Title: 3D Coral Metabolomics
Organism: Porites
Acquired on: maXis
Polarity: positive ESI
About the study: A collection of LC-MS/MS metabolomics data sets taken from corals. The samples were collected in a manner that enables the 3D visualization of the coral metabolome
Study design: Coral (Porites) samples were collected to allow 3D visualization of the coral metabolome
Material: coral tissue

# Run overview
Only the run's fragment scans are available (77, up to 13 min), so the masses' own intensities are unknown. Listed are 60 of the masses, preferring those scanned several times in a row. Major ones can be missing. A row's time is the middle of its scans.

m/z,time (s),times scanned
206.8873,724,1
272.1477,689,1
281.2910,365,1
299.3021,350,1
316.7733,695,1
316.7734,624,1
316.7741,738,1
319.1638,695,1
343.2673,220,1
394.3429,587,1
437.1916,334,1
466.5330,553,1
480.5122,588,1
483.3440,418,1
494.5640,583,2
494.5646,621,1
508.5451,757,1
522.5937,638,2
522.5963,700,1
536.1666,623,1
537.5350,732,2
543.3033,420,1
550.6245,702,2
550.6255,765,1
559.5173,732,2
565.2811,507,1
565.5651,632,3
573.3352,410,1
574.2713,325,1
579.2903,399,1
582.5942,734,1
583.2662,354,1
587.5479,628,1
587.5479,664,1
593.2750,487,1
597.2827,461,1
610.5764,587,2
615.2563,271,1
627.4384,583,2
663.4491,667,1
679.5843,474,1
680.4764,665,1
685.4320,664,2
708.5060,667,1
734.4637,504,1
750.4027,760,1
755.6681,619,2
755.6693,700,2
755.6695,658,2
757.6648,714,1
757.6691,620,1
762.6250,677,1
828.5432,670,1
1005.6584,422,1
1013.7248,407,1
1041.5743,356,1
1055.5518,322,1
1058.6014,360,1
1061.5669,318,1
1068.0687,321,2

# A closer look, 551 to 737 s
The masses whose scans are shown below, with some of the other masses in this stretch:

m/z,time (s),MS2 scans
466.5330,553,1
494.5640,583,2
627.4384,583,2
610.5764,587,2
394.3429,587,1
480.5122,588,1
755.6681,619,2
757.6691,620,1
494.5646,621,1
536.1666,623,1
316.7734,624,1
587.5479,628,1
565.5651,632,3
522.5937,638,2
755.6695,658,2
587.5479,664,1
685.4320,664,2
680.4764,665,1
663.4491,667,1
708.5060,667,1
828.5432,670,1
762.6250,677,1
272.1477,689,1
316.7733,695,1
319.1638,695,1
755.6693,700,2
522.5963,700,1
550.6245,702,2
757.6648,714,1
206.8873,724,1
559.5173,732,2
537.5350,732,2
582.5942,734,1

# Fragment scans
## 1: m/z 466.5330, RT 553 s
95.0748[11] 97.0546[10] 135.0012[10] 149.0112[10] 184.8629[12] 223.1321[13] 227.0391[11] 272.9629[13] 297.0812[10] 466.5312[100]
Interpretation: Tentative composition C32H68N+. A better scan would help confirm this.

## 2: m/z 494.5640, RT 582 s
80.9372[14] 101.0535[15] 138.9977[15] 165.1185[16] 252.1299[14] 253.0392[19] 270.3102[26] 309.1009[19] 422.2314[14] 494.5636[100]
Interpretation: Tentative composition C34H72N+. A better scan would help confirm this. Some main peaks are unassigned, so the spectrum may be mixed.

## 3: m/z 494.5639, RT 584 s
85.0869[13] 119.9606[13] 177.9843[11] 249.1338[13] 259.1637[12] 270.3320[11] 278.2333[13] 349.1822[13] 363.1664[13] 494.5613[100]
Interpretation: Tentative composition C34H72N+. A better scan would help confirm this. Some main peaks are unassigned, so the spectrum may be mixed.

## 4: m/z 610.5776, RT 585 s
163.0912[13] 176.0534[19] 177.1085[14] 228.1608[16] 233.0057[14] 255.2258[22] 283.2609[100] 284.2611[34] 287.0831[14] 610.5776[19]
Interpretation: Tentative composition C38H76NO4+.

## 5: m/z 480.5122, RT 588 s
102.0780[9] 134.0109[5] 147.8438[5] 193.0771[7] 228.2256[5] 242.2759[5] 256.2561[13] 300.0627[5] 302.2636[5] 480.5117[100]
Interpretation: Tentative composition C32H66NO+. A better scan would help confirm this.

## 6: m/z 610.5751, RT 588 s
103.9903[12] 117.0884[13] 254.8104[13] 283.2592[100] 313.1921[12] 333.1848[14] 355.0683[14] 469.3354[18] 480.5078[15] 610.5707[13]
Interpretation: Tentative composition C38H76NO4+. Some main peaks are unassigned, so the spectrum may be mixed.

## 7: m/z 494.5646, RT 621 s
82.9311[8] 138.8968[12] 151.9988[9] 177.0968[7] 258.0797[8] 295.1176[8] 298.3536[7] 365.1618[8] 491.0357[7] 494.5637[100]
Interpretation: Tentative composition C34H72N+.

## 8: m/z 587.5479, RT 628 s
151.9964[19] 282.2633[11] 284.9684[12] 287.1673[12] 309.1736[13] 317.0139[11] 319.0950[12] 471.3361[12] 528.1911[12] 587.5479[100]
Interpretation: Tentative composition C36H72N2NaO2+. Another ion of the same compound would help confirm this.

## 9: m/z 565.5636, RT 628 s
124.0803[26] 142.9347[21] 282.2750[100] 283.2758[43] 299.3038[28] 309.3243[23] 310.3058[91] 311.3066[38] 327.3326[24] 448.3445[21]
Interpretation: Composition C36H73N2O2+; not identified further. A better scan would help confirm this. Some main peaks are unassigned, so the spectrum may be mixed.

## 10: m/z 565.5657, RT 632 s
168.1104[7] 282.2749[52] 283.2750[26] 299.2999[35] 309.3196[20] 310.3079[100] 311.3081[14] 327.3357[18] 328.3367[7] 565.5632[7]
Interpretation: Ion C36H73N2O2+, likely [M+H]+ of C36H72N2O2; structure open. Estimated probability 0.77.
Candidates for C36H72N2O2 [M+H]+, with the chance of each: N-[2-(hexadecanoylamino)ethyl]octadecanamide, CCCCCCCCCCCCCCCCCC(=O)NCCNC(=O)CCCCCCCCCCCCCCC (36%); N-[4-(hexadecanoylamino)butyl]hexadecanamide, CCCCCCCCCCCCCCCC(=O)NCCCCNC(=O)CCCCCCCCCCCCCCC (20%); none of these (44%)
Peak formulas, by exact mass: 565.5632 = C36H73N2O2+ precursor; 327.3357 = C20H43N2O+; 311.3081 = C19H39N2O+; 310.3079 = C20H40NO+; 283.2750 = C17H35N2O+

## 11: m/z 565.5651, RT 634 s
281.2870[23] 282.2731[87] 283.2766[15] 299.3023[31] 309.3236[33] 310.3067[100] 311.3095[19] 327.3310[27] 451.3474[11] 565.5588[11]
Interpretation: Tentative composition C36H73N2O2+. A better scan would help confirm this. Some main peaks are unassigned, so the spectrum may be mixed.

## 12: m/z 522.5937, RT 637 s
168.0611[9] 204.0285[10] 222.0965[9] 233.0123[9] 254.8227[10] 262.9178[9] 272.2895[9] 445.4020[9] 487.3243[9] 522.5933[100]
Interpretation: Tentative composition C36H76N+. A better scan would help confirm this.

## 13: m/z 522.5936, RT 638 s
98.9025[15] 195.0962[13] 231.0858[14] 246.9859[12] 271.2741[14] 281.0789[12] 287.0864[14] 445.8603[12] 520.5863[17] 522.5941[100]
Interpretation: Tentative composition C36H76N+. A better scan would help confirm this. Some main peaks are unassigned, so the spectrum may be mixed.

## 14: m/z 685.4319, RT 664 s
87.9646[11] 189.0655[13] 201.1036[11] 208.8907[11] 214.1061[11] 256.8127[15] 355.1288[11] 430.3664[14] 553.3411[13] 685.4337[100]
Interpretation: Tentative composition C42H63NaO4P+. Another ion of the same compound would help confirm this.

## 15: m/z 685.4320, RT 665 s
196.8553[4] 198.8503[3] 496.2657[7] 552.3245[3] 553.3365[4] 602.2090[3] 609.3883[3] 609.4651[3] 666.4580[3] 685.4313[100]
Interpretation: Composition C42H63NaO4P+; not identified further. Another ion of the same compound would help confirm this.

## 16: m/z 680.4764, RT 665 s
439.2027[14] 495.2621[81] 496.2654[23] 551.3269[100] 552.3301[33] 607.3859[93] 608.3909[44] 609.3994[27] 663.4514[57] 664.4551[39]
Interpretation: Tentative composition C42H67NO4P+. Estimated probability 0.84. Likely class: Organic phosphoric acids and derivatives. A better scan would help confirm this.
Peak formulas, by exact mass: 663.4514 = C42H64O4P+ (NH3 lost); 551.3269 = C34H48O4P+; 495.2621 = C30H40O4P+; 439.2027 = C26H32O4P+

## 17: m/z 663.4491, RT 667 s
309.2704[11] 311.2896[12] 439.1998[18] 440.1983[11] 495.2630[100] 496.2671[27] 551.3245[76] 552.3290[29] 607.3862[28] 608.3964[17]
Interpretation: [M+H]+ of C42H63O4P, probably Tris(2,4-di-tert-butylphenyl)phosphate, CC(C)(C)c1ccc(OP(=O)(Oc2ccc(C(C)(C)C)cc2C(C)(C)C)Oc2ccc(C(C)(C)C)cc2C(C)(C)C)c(C(C)(C)C)c1. Estimated probability 0.80.
Candidates for C42H63O4P [M+H]+, with the chance of each: Tris(2,4-di-tert-butylphenyl)phosphate, CC(C)(C)c1ccc(OP(=O)(Oc2ccc(C(C)(C)C)cc2C(C)(C)C)Oc2ccc(C(C)(C)C)cc2C(C)(C)C)c(C(C)(C)C)c1 (80%); none of these (20%)
Peak formulas, by exact mass: 607.3862 = C38H56O4P+ (C4H8 lost); 551.3245 = C34H48O4P+; 495.2630 = C30H40O4P+; 439.1998 = C26H32O4P+

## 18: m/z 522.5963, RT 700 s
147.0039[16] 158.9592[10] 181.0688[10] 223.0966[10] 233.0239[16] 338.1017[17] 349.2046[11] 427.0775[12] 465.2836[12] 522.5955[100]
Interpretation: Tentative composition C36H76N+.

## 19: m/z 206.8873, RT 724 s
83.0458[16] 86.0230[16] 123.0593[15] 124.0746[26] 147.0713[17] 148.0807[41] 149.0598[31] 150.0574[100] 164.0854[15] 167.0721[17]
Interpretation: Formula: undetermined. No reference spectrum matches.

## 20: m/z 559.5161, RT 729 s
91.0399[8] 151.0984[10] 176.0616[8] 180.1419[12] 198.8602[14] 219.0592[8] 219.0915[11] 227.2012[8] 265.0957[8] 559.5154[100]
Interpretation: Tentative composition C34H68N2NaO2+. Another ion of the same compound would help confirm this.

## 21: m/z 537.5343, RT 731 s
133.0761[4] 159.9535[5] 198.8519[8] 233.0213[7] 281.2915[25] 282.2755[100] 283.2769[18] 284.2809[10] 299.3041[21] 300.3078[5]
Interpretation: Tentative composition C34H69N2O2+. A better scan would help confirm this. Some main peaks are unassigned, so the spectrum may be mixed.

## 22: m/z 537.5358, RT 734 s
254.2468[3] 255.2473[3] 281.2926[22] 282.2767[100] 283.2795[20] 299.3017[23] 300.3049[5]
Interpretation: Tentative composition C34H69N2O2+. A better scan would help confirm this.

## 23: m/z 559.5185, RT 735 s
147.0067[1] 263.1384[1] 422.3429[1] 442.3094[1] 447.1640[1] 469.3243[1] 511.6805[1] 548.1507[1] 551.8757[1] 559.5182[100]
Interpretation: Tentative composition C34H68N2NaO2+. Another ion of the same compound would help confirm this.

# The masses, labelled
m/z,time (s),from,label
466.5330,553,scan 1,tentatively C32H68N+
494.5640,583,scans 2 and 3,tentatively C34H72N+ (the spectrum may be mixed)
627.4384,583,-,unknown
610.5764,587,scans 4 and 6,tentatively C38H76NO4+
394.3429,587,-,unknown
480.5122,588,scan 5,tentatively C32H66NO+
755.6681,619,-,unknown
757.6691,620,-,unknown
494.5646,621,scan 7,tentatively C34H72N+
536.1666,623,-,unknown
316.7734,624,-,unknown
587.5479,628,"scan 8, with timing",probably [M+Na]+ of the molecule that gives 565.5651 (C36H72N2O2)
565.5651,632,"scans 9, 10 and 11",probably C36H72N2O2 [M+H]+
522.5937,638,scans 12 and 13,tentatively C36H76N+
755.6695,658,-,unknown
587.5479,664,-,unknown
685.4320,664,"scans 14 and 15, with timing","probably [M+Na]+ of the molecule that gives 663.4491 (likely Tris(2,4-di-tert-butylphenyl)phosphate), usually a lab contaminant"
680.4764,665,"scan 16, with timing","probably [M+NH4]+ of the molecule that gives 663.4491 (likely Tris(2,4-di-tert-butylphenyl)phosphate), usually a lab contaminant"
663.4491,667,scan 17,"likely Tris(2,4-di-tert-butylphenyl)phosphate, C42H63O4P [M+H]+, usually a lab contaminant"
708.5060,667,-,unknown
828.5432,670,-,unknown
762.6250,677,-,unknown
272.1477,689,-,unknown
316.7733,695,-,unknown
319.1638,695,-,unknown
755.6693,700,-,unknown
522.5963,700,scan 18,tentatively C36H76N+
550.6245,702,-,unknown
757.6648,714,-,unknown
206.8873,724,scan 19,unknown
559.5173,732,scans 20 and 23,tentatively C34H68N2NaO2+
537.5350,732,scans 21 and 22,tentatively C34H69N2O2+ (the spectrum may be mixed)
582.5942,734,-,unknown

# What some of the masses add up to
- At 632 s, 2 masses probably come from one molecule, C36H72N2O2: 565.5651 [M+H]+ and 587.5479 [M+Na]+.
- At 667 s, 3 masses probably come from one molecule, likely Tris(2,4-di-tert-butylphenyl)phosphate (C42H63O4P), usually a lab contaminant: 663.4491 [M+H]+, 685.4320 [M+Na]+ and 680.4764 [M+NH4]+.